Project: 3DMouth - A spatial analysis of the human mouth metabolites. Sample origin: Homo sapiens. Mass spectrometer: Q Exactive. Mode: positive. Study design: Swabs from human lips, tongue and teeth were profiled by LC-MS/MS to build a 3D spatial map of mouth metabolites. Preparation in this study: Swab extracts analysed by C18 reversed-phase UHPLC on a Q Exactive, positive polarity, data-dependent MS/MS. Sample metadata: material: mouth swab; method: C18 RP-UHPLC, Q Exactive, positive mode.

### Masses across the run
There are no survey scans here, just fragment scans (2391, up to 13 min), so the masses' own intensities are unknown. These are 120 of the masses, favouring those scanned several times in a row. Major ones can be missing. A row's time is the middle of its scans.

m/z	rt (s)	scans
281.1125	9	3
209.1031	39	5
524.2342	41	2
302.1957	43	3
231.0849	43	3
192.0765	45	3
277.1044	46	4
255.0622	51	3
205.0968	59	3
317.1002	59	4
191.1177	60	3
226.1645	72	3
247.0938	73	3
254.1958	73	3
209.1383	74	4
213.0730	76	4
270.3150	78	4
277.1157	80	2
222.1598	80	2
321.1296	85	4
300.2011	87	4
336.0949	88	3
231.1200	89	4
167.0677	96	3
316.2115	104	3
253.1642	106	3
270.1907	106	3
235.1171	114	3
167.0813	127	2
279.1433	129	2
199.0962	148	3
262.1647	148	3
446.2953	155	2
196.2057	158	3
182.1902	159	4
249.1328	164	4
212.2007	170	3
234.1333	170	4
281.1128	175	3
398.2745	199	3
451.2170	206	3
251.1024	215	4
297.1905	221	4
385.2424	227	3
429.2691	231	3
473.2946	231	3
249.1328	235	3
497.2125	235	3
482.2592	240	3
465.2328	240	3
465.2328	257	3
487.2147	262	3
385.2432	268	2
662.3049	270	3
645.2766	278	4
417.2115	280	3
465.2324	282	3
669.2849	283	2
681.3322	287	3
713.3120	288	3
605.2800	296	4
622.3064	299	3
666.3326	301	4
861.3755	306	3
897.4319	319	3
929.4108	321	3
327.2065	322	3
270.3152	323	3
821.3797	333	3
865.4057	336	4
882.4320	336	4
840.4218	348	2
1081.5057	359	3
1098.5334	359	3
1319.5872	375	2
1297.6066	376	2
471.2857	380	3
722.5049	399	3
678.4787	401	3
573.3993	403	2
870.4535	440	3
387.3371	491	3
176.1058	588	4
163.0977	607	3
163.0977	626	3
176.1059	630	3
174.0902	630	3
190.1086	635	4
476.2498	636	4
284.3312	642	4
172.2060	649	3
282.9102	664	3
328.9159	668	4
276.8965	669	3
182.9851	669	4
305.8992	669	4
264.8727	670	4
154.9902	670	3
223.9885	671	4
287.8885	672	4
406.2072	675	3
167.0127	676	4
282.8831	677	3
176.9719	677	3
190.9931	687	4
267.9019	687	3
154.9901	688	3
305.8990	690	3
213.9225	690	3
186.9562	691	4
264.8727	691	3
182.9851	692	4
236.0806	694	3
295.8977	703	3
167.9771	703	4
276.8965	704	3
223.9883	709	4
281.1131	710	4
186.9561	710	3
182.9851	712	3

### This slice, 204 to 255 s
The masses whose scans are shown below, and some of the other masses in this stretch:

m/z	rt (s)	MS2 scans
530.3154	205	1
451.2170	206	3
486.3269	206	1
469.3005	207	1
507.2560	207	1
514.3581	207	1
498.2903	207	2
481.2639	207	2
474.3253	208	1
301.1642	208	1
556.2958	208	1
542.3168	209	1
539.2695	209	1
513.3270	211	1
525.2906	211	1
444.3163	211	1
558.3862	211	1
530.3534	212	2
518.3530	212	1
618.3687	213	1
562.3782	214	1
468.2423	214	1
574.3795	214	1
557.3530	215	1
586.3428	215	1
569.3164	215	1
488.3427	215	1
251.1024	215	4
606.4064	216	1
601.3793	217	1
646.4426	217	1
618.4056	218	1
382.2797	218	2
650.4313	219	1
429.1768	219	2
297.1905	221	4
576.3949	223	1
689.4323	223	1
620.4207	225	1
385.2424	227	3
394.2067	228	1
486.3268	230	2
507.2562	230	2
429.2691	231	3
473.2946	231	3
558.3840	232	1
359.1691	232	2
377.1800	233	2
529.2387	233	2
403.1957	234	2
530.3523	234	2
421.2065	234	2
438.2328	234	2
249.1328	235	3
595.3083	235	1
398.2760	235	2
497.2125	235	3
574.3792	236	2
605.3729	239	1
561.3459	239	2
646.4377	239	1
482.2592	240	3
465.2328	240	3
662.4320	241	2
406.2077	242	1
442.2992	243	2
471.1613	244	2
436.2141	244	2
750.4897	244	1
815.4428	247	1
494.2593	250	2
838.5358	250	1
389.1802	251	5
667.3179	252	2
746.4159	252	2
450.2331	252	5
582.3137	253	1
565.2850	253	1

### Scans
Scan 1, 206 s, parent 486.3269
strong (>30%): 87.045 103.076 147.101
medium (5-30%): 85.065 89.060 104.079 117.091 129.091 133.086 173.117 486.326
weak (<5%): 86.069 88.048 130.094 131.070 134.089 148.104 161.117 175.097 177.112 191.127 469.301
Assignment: Assigned product ions: 147.101 C7H15O3+, 129.091 C7H13O2+, 103.076 C5H11O2+, 87.045 C4H7O2+. [M+NH4]+ of C22H44O10; best candidate, uncertain: C=CCOCCOCCOCCOCCOCCOCCOCCOCCOCCOC.
Chance of each structure for C22H44O10 [M+NH4]+: C=CCOCCOCCOCCOCCOCCOCCOCCOCCOCCOC: 61%; something else: 39%

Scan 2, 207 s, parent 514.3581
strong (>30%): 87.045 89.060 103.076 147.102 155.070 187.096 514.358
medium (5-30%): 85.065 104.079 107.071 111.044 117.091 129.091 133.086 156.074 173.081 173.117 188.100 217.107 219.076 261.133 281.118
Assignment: By mass alone: 89.060 C4H9O2+, 87.045 C4H7O2+. Possible markers: 89.060 (polyethylene glycol unit).

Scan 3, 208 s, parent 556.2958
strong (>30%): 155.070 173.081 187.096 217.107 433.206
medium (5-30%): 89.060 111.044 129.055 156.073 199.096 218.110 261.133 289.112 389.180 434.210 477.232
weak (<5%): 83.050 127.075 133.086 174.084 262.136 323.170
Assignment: Assigned product ions: 289.112 C9H21O10+, 261.133 C12H21O6+, 217.107 C10H17O5+, 187.096 C9H15O4+, 111.044 C6H7O2+, 89.060 C4H9O2+. Ion C24H46NO13+, likely [M+NH4]+ of C24H42O13; structure open. Likely class: Carboxylic acids and derivatives.
Chance of each structure for C24H42O13 [M+NH4]+: O=C(CCCCC(=O)OCCOCCOC(=O)CCCCC(=O)OCCOCCO)OCCOCCO (in silico): 18%; something else: 82%

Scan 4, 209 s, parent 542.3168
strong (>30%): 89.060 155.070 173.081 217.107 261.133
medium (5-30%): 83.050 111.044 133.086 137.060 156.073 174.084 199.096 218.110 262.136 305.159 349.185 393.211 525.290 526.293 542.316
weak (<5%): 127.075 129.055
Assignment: Fragment formulas: 261.133 C12H21O6+, 217.107 C10H17O5+. Ion C24H48NO12+, likely [M+NH4]+ of C24H44O12; structure open. Likely class: Carboxylic acids and derivatives.

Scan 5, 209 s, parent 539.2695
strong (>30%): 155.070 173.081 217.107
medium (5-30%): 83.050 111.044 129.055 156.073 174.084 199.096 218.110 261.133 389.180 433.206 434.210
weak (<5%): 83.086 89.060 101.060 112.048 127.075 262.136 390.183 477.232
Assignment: Appears at about the same time as scan 3, and the two masses fit one molecule, C24H42O13, as [M+NH4]+ there and [M+H]+ here. So this ion is probably C24H43O13+.
Chance of each structure for C24H42O13 [M+H]+: O=C(CCCCC(=O)OCCOCCOC(=O)CCCCC(=O)OCCOCCO)OCCOCCO (in silico): 13%; something else: 87%

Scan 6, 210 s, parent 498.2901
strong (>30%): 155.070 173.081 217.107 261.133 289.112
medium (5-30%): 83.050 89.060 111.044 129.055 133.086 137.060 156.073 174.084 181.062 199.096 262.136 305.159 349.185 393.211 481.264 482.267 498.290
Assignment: Peaks explained: 481.264 C22H41O11+, 305.159 C14H25O7+, 289.112 C9H21O10+, 261.133 C12H21O6+, 217.107 C10H17O5+, 89.060 C4H9O2+. Ion C22H44NO11+, likely [M+NH4]+ of C22H40O11; structure open. Likely class: Carboxylic acids and derivatives.

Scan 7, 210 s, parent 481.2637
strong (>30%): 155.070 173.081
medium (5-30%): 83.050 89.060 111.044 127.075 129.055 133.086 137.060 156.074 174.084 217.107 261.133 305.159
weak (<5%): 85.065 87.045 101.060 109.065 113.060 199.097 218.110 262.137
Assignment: Appears at about the same time as scan 6, and together they fit one molecule, C22H40O11, as [M+NH4]+ there and [M+H]+ here. So this ion is probably C22H41O11+.
Chance of each structure: O=C1CCCCC(=O)OCCOCCOCCOCCOCCOCCOCCOCCO1 as [M+H]+ (in silico): 9%; O=C(CCCCC(=O)OCCOCCOCCOCCO)OCCOCCOCCOCCO as [M+H-H2O]+: 4%; something else: 87%

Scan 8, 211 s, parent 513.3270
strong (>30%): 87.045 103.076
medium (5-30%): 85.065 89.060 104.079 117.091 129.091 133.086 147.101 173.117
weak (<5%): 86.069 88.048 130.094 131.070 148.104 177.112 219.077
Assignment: Assigned ions: 103.076 C5H11O2+, 87.045 C4H7O2+. Composition C24H49O11+; not identified further.

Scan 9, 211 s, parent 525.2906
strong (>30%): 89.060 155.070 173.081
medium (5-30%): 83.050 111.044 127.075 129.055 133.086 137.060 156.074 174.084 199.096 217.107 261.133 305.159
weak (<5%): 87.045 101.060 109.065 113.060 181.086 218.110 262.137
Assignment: Elutes with scan 4, and the two masses fit one molecule, C24H44O12, as [M+NH4]+ there and [M+H]+ here. So this ion is probably C24H45O12+.

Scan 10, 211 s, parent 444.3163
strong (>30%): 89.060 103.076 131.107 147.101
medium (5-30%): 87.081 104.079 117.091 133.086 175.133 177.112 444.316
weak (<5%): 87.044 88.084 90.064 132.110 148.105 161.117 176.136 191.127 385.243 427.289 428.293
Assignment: Assigned ions: 103.076 C5H11O2+, 89.060 C4H9O2+. Ion C20H46NO9+, likely [M+NH4]+ of C20H42O9; structure open.
Chance of each structure for C20H42O9 [M+NH4]+: CCCOCCOCCOCCOCCOCCOCCOCCOCCOC: 35%; COCCOCCOCCOCCOCCOCCOCCOCCOC(C)C: 8%; something else: 57%

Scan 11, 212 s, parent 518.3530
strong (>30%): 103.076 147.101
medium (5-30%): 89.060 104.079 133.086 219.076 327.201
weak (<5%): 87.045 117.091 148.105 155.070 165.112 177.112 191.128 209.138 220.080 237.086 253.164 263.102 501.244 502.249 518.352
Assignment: Fragments: 147.101 C7H15O3+, 133.086 C6H13O3+, 103.076 C5H11O2+, 89.060 C4H9O2+. Composition C23H52NO11+; not identified further. Likely class: Organooxygen compounds.

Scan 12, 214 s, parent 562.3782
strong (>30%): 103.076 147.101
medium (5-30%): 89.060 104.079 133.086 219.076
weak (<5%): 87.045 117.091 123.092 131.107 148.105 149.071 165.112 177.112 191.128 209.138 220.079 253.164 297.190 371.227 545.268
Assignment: Fragments: 147.101 C7H15O3+, 133.086 C6H13O3+, 103.076 C5H11O2+, 89.060 C4H9O2+. Ion C25H56NO12+, likely [M+NH4]+ of C25H52O12; structure open.
Chance of each structure for C25H52O12 [M+NH4]+: COCCOCCOCCOCCCOCCOCCOCCOCCOCCOCCOCCOC (in silico): 7%; CCOCCOCCOCCOCCOCCOCCOCCOCCOCCOCCOCCOC: 6%; something else: 87%

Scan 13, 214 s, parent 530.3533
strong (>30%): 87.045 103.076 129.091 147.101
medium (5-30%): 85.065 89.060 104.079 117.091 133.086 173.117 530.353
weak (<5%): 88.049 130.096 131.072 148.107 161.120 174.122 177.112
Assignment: [M+NH4]+ of C24H48O11; best candidate, uncertain: C=CCOCCOCCOCCOCCOCCOCCOCCOCCOCCOCCOC.
Chance of each structure for C24H48O11 [M+NH4]+: C=CCOCCOCCOCCOCCOCCOCCOCCOCCOCCOCCOC: 53%; C=COCCCOCCOCCOCCOCCOCCOCCOCCOCCOCCOC: 3%; something else: 44%

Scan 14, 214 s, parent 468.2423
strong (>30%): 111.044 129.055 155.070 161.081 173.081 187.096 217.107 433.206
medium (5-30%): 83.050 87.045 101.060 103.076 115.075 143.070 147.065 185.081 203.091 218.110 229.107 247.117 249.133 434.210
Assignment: Assigned ions: 217.107 C10H17O5+, 187.096 C9H15O4+. Ion C20H38NO11+, likely [M+NH4]+ of C20H34O11; structure open.

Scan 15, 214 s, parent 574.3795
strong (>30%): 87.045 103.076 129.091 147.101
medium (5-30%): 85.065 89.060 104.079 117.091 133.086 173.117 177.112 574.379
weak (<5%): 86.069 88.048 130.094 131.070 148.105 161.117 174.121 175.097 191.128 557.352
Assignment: Assigned ions: 147.101 C7H15O3+, 103.076 C5H11O2+, 87.045 C4H7O2+. Ion C26H56NO12+, likely [M+NH4]+ of C26H52O12; structure open. Likely class: Organooxygen compounds.
Chance of each structure for C26H52O12 [M+NH4]+: C=CCOCCOCCOCCOCCOCCOCCOCCOCCOCCOCCOCCOC: 50%; COCCOCCOCCOCCOCCOCCOCCOCCOCCOCCOC1CCCCO1: 6%; COCCOCCOCCOCCOCCOCCOCCOCCOCCOCCC(=O)OC(C)(C)C: 5%; something else: 39%

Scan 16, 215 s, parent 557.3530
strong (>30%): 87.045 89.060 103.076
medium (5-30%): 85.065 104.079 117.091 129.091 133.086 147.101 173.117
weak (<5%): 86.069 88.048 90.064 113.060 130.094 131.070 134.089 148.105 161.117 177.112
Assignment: Elutes with scan 15, and the two masses fit one molecule, C26H52O12, as [M+NH4]+ there and [M+H]+ here. Peaks explained: 129.091 C7H13O2+, 103.076 C5H11O2+, 89.060 C4H9O2+, 87.045 C4H7O2+. [M+H]+ of C26H52O12; best candidate, uncertain: C=CCOCCOCCOCCOCCOCCOCCOCCOCCOCCOCCOCCOC. Likely class: Organooxygen compounds.
Chance of each structure for C26H52O12 [M+H]+: C=CCOCCOCCOCCOCCOCCOCCOCCOCCOCCOCCOCCOC: 61%; COCCOCCOCCOCCOCCOCCOCCOCCOCCOCCOC1CCCCO1: 6%; C=COCCCOCCOCCOCCOCCOCCOCCOCCOCCOCCOCCOC: 3%; something else: 30%

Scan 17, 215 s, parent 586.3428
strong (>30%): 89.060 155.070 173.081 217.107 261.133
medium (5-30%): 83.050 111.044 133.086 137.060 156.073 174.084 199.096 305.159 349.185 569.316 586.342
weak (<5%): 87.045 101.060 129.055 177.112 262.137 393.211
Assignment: Fragments: 261.133 C12H21O6+, 89.060 C4H9O2+. Ion C26H52NO13+, likely [M+NH4]+ of C26H48O13; structure open.

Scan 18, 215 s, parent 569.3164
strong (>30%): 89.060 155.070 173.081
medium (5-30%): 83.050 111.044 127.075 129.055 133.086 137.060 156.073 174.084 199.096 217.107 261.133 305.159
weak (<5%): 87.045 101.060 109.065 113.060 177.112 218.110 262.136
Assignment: Elutes with scan 17, and together they fit one molecule, C26H48O13, as [M+NH4]+ there and [M+H]+ here. The ion is then C26H49O13+.

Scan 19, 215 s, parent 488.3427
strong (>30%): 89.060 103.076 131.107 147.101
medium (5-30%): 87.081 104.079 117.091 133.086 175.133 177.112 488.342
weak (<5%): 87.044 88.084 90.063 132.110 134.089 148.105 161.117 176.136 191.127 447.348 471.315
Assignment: Fragments: 131.107 C7H15O2+, 103.076 C5H11O2+, 89.060 C4H9O2+. Ion C22H50NO10+, likely [M+NH4]+ of C22H46O10; structure open. Likely class: Organooxygen compounds.
Chance of each structure for C22H46O10 [M+NH4]+: CCCOCCOCCOCCOCCOCCOCCOCCOCCOCCOC: 49%; COCCOCCOCCOCCOCCOCCOCCOCCOCCOC(C)C: 14%; something else: 37%

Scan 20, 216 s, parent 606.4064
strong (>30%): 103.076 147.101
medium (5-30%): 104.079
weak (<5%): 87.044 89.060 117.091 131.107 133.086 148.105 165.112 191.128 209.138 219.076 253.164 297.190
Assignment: Assigned ions: 147.101 C7H15O3+, 103.076 C5H11O2+, 89.060 C4H9O2+. Ion C27H60NO13+, likely [M+NH4]+ of C27H56O13; structure open.

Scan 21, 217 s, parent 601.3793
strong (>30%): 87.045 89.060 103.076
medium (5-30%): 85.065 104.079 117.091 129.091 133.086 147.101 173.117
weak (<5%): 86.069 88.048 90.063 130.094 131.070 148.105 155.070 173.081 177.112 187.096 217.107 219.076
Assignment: Assigned ions: 103.076 C5H11O2+, 89.060 C4H9O2+, 87.045 C4H7O2+, 85.065 C5H9O+. Composition C28H57O13+; not identified further.

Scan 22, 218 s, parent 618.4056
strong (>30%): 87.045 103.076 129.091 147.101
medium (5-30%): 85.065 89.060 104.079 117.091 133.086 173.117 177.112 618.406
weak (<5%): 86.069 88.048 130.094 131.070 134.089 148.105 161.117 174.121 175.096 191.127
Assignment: Assigned ions: 147.101 C7H15O3+, 129.091 C7H13O2+, 103.076 C5H11O2+, 89.060 C4H9O2+, 87.045 C4H7O2+, 85.065 C5H9O+. [M+NH4]+ of C28H56O13; best candidate, uncertain: C=CCOCCOCCOCCOCCOCCOCCOCCOCCOCCOCCOCCOCCOC.
Chance of each structure for C28H56O13 [M+NH4]+: C=CCOCCOCCOCCOCCOCCOCCOCCOCCOCCOCCOCCOCCOC: 58%; COCCOCCOCCOCCOCCOCCOCCOCCOCCOCCOCCOC1CCCCO1: 5%; C=COCCCOCCOCCOCCOCCOCCOCCOCCOCCOCCOCCOCCOC: 3%; something else: 34%

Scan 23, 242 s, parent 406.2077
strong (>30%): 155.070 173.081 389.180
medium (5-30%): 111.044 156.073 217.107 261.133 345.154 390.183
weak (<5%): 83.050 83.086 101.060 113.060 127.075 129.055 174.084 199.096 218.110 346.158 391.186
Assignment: Losses from the precursor: NH3 to 389.180. Assigned product ions: 389.180 C18H29O9+, 345.154 C16H25O8+, 261.133 C12H21O6+, 217.107 C10H17O5+, 111.044 C6H7O2+, 83.050 C5H7O+. [M+NH4]+ of C18H28O9; a weak lead is 1,4,7,14,17-pentaoxacyclotricosane-8,13,18,23-tetrone, O=C1CCCCC(=O)OCCOC(=O)CCCCC(=O)OCCOCCO1 or something close to it. Likely class: Carboxylic acids and derivatives.
Chance of each structure for C18H28O9 [M+NH4]+: 1,4,7,14,17-pentaoxacyclotricosane-8,13,18,23-tetrone, O=C1CCCCC(=O)OCCOC(=O)CCCCC(=O)OCCOCCO1: 38%; something else: 62%

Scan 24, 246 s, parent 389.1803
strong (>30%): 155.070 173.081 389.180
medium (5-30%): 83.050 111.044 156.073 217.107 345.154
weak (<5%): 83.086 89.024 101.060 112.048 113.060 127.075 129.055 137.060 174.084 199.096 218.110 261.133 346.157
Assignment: Fragment formulas: 345.154 C16H25O8+, 217.107 C10H17O5+, 111.044 C6H7O2+, 83.050 C5H7O+. Tentative composition C18H29O9+. May be an in-source fragment.

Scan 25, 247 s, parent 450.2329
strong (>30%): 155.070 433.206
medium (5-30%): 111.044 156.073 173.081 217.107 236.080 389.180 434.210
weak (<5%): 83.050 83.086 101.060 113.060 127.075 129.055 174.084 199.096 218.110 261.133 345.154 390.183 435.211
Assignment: Losses from the precursor: NH3 to 433.206. Assigned product ions: 433.206 C20H33O10+, 389.180 C18H29O9+, 217.107 C10H17O5+, 111.044 C6H7O2+, 83.050 C5H7O+. Likely 1,4,7,14,17,20-hexaoxacyclohexacosane-8,13,21,26-tetrone, O=C1CCCCC(=O)OCCOCCOC(=O)CCCCC(=O)OCCOCCO1 (C20H32O10, [M+NH4]+). Likely class: Carboxylic acids and derivatives.
Chance of each structure for C20H32O10 [M+NH4]+: 1,4,7,14,17,20-hexaoxacyclohexacosane-8,13,21,26-tetrone, O=C1CCCCC(=O)OCCOCCOC(=O)CCCCC(=O)OCCOCCO1: 74%; something else: 26%

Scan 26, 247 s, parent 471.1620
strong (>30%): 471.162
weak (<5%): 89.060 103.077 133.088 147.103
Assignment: [M+K]+ of C20H32O10; best candidate, uncertain: 1,4,7,14,17,20-hexaoxacyclohexacosane-8,13,21,26-tetrone, O=C1CCCCC(=O)OCCOCCOC(=O)CCCCC(=O)OCCOCCO1. Likely class: Carboxylic acids and derivatives. Another ion of the same compound would help confirm this.

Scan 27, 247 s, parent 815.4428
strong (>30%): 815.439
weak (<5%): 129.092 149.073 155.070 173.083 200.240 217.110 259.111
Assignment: Tentative composition C36H72KO17+. Another ion of the same compound would help confirm this.

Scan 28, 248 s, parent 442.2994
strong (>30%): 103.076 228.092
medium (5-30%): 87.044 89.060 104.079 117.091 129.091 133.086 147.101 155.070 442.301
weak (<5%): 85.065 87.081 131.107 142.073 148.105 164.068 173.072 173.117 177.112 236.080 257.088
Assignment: Assigned ions: 147.101 C7H15O3+, 103.076 C5H11O2+, 89.060 C4H9O2+, 87.044 C4H7O2+. Tentative composition C20H44NO9+.
Chance of each structure for C20H40O9 [M+NH4]+: C=CCOCCOCCOCCOCCOCCOCCOCCOCCOC: 40%; something else: 60%

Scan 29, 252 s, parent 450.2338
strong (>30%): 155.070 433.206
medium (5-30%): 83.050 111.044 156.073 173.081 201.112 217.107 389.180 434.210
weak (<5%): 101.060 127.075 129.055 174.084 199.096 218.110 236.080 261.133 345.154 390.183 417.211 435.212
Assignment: Losses from the precursor: NH3 to 433.206. Assigned product ions: 433.206 C20H33O10+, 389.180 C18H29O9+, 217.107 C10H17O5+, 111.044 C6H7O2+. Likely 1,4,7,14,17,20-hexaoxacyclohexacosane-8,13,21,26-tetrone, O=C1CCCCC(=O)OCCOCCOC(=O)CCCCC(=O)OCCOCCO1 (C20H32O10, [M+NH4]+). Likely class: Carboxylic acids and derivatives.
Chance of each structure for C20H32O10 [M+NH4]+: 1,4,7,14,17,20-hexaoxacyclohexacosane-8,13,21,26-tetrone, O=C1CCCCC(=O)OCCOCCOC(=O)CCCCC(=O)OCCOCCO1: 74%; something else: 26%

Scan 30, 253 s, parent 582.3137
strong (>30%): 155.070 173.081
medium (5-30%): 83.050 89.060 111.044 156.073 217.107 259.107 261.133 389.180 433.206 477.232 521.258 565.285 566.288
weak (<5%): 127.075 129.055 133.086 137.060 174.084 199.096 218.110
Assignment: Losses from the precursor: NH3 to 565.285. Assigned product ions: 565.285 C26H45O13+, 217.107 C10H17O5+. Tentative composition C26H48NO13+.

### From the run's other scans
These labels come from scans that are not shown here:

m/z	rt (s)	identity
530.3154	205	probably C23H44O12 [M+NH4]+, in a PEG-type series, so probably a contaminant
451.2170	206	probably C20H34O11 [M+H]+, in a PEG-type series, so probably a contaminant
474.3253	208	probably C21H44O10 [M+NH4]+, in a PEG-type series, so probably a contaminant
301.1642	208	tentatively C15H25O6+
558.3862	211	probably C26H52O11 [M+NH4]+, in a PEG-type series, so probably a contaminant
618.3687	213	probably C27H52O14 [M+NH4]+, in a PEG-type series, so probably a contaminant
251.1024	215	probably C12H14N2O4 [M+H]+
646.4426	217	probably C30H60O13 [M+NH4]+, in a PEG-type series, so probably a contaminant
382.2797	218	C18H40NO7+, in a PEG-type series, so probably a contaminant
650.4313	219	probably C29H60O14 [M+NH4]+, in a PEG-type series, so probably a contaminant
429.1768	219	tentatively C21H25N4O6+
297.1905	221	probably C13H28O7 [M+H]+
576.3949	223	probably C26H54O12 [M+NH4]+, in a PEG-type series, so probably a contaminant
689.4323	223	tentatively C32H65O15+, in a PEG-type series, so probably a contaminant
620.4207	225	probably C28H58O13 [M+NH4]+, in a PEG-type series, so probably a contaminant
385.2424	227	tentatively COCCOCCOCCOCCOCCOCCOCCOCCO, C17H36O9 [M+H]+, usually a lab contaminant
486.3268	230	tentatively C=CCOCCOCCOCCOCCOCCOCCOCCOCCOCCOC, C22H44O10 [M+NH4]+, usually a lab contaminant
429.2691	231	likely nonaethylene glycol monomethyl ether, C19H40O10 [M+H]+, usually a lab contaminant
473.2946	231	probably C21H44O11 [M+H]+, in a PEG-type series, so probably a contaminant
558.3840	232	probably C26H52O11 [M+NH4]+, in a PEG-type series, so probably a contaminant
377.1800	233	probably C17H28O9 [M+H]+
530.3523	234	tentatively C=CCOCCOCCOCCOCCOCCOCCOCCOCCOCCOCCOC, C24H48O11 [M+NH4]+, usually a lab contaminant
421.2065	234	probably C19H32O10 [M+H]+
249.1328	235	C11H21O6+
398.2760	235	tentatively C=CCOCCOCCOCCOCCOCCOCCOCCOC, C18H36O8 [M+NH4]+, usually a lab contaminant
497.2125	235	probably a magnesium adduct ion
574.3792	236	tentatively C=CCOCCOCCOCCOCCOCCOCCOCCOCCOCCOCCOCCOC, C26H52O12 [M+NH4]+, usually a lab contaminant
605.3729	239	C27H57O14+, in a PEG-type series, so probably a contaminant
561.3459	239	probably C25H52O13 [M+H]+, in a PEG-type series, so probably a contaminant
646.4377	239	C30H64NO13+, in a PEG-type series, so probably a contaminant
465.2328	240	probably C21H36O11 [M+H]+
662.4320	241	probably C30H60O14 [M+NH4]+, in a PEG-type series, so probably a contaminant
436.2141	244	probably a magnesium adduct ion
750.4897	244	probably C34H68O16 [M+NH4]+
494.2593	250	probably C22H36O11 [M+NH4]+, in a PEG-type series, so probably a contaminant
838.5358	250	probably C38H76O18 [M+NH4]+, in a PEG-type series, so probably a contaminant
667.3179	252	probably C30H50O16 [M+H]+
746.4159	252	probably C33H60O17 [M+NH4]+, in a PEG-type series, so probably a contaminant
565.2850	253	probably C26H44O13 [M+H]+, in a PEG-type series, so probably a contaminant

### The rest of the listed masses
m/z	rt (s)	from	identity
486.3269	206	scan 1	tentatively C=CCOCCOCCOCCOCCOCCOCCOCCOCCOCCOC, C22H44O10 [M+NH4]+, usually a lab contaminant
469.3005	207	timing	probably [M+H]+ of the molecule that gives 486.3269 (tentatively C=CCOCCOCCOCCOCCOCCOCCOCCOCCOCCOC), usually a lab contaminant
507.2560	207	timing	probably [M+K]+ of the molecule that gives 486.3269 (tentatively C=CCOCCOCCOCCOCCOCCOCCOCCOCCOCCOC), usually a lab contaminant
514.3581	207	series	probably a PEG-type polymer or detergent, in a series 44.026 Da apart in neutral mass
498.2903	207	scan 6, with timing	probably [M+NH4]+ of the molecule that gives 481.2639 (C22H40O11), in a PEG-type series, so probably a contaminant
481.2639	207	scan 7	probably C22H40O11 [M+H]+, in a PEG-type series, so probably a contaminant
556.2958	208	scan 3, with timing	probably [M+NH4]+ of the molecule that gives 539.2695 (C24H42O13), in a PEG-type series, so probably a contaminant
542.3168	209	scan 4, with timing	probably [M+NH4]+ of the molecule that gives 525.2906 (C24H44O12), in a PEG-type series, so probably a contaminant
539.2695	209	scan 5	probably C24H42O13 [M+H]+, in a PEG-type series, so probably a contaminant
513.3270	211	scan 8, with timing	probably [M+H]+ of the molecule that gives 530.3534 (tentatively C=CCOCCOCCOCCOCCOCCOCCOCCOCCOCCOCCOC), usually a lab contaminant
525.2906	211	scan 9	probably C24H44O12 [M+H]+, in a PEG-type series, so probably a contaminant
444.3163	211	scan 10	probably C20H42O9 [M+NH4]+, in a PEG-type series, so probably a contaminant
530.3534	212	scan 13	tentatively C=CCOCCOCCOCCOCCOCCOCCOCCOCCOCCOCCOC, C24H48O11 [M+NH4]+, usually a lab contaminant
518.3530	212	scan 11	C23H52NO11+, in a PEG-type series, so probably a contaminant
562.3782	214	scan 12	probably C25H52O12 [M+NH4]+, in a PEG-type series, so probably a contaminant
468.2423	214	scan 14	probably C20H34O11 [M+NH4]+
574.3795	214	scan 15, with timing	probably [M+NH4]+ of the molecule that gives 557.3530 (tentatively C=CCOCCOCCOCCOCCOCCOCCOCCOCCOCCOCCOCCOC), usually a lab contaminant
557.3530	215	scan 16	tentatively C=CCOCCOCCOCCOCCOCCOCCOCCOCCOCCOCCOCCOC, C26H52O12 [M+H]+, usually a lab contaminant
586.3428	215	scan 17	probably C26H48O13 [M+NH4]+, in a PEG-type series, so probably a contaminant
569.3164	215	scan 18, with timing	probably [M+H]+ of the molecule that gives 586.3428 (C26H48O13), in a PEG-type series, so probably a contaminant
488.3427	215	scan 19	probably C22H46O10 [M+NH4]+, in a PEG-type series, so probably a contaminant
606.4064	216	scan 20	probably C27H56O13 [M+NH4]+, in a PEG-type series, so probably a contaminant
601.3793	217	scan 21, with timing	probably [M+H]+ of the molecule that gives 618.4056 (tentatively C=CCOCCOCCOCCOCCOCCOCCOCCOCCOCCOCCOCCOCCOC), usually a lab contaminant
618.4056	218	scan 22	tentatively C=CCOCCOCCOCCOCCOCCOCCOCCOCCOCCOCCOCCOCCOC, C28H56O13 [M+NH4]+, usually a lab contaminant
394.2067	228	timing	probably [M+NH4]+ of the molecule that gives 377.1800 (C17H28O9)
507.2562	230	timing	probably [M+K]+ of the molecule that gives 486.3268 (tentatively C=CCOCCOCCOCCOCCOCCOCCOCCOCCOCCOC), usually a lab contaminant
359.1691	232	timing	probably [M+H-H2O]+ of the molecule that gives 377.1800 (C17H28O9)
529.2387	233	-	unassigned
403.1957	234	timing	probably [M+H-H2O]+ of the molecule that gives 421.2065 (C19H32O10)
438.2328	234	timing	probably [M+NH4]+ of the molecule that gives 421.2065 (C19H32O10)
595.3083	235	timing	probably [M+K]+ of the molecule that gives 574.3792 (tentatively C=CCOCCOCCOCCOCCOCCOCCOCCOCCOCCOCCOCCOC), usually a lab contaminant
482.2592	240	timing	probably [M+NH4]+ of the molecule that gives 465.2328 (C21H36O11)
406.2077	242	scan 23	tentatively 1,4,7,14,17-pentaoxacyclotricosane-8,13,18,23-tetrone or an isomer, C18H28O9 [M+NH4]+, usually a lab contaminant
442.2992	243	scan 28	tentatively C20H44NO9+, in a PEG-type series, so probably a contaminant
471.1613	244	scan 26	tentatively 1,4,7,14,17,20-hexaoxacyclohexacosane-8,13,21,26-tetrone, C20H32O10 [M+K]+, usually a lab contaminant
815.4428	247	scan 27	tentatively C36H72KO17+
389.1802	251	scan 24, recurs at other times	tentatively C18H29O9+ (perhaps background, or a peak's tail)
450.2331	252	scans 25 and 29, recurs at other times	likely 1,4,7,14,17,20-hexaoxacyclohexacosane-8,13,21,26-tetrone, C20H32O10 [M+NH4]+, usually a lab contaminant (perhaps background, or a peak's tail)
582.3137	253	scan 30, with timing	probably [M+NH4]+ of the molecule that gives 565.2850 (C26H44O13), in a PEG-type series, so probably a contaminant

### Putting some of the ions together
- At 206 s, 3 masses probably come from one molecule, tentatively C=CCOCCOCCOCCOCCOCCOCCOCCOCCOCCOC (C22H44O10), usually a lab contaminant: 486.3269 [M+NH4]+, 469.3005 [M+H]+ and 507.2560 [M+K]+.
- At 207 s, 2 masses probably come from one molecule, C22H40O11, in a PEG-type series, so probably a contaminant: 481.2639 [M+H]+ and 498.2903 [M+NH4]+.
- At 209 s, 2 masses probably come from one molecule, C24H42O13, in a PEG-type series, so probably a contaminant: 539.2695 [M+H]+ and 556.2958 [M+NH4]+.
- At 211 s, 2 masses probably come from one molecule, C24H44O12, in a PEG-type series, so probably a contaminant: 525.2906 [M+H]+ and 542.3168 [M+NH4]+.
- At 212 s, 2 masses probably come from one molecule, tentatively C=CCOCCOCCOCCOCCOCCOCCOCCOCCOCCOCCOC (C24H48O11), usually a lab contaminant: 530.3534 [M+NH4]+ and 513.3270 [M+H]+.
- At 215 s, 2 masses probably come from one molecule, tentatively C=CCOCCOCCOCCOCCOCCOCCOCCOCCOCCOCCOCCOC (C26H52O12), usually a lab contaminant: 557.3530 [M+H]+ and 574.3795 [M+NH4]+.
- At 215 s, 2 masses probably come from one molecule, C26H48O13, in a PEG-type series, so probably a contaminant: 586.3428 [M+NH4]+ and 569.3164 [M+H]+.
- At 218 s, 2 masses probably come from one molecule, tentatively C=CCOCCOCCOCCOCCOCCOCCOCCOCCOCCOCCOCCOCCOC (C28H56O13), usually a lab contaminant: 618.4056 [M+NH4]+ and 601.3793 [M+H]+.
- At 230 s, 2 masses probably come from one molecule, tentatively C=CCOCCOCCOCCOCCOCCOCCOCCOCCOCCOC (C22H44O10), usually a lab contaminant: 486.3268 [M+NH4]+ and 507.2562 [M+K]+.
- At 233 s, 3 masses probably come from one molecule, C17H28O9: 377.1800 [M+H]+, 394.2067 [M+NH4]+ and 359.1691 [M+H-H2O]+.
- At 234 s, 3 masses probably come from one molecule, C19H32O10: 421.2065 [M+H]+, 438.2328 [M+NH4]+ and 403.1957 [M+H-H2O]+.
- At 236 s, 2 masses probably come from one molecule, tentatively C=CCOCCOCCOCCOCCOCCOCCOCCOCCOCCOCCOCCOC (C26H52O12), usually a lab contaminant: 574.3792 [M+NH4]+ and 595.3083 [M+K]+.
- At 240 s, 2 masses probably come from one molecule, C21H36O11: 465.2328 [M+H]+ and 482.2592 [M+NH4]+.
- At 253 s, 2 masses probably come from one molecule, C26H44O13, in a PEG-type series, so probably a contaminant: 565.2850 [M+H]+ and 582.3137 [M+NH4]+.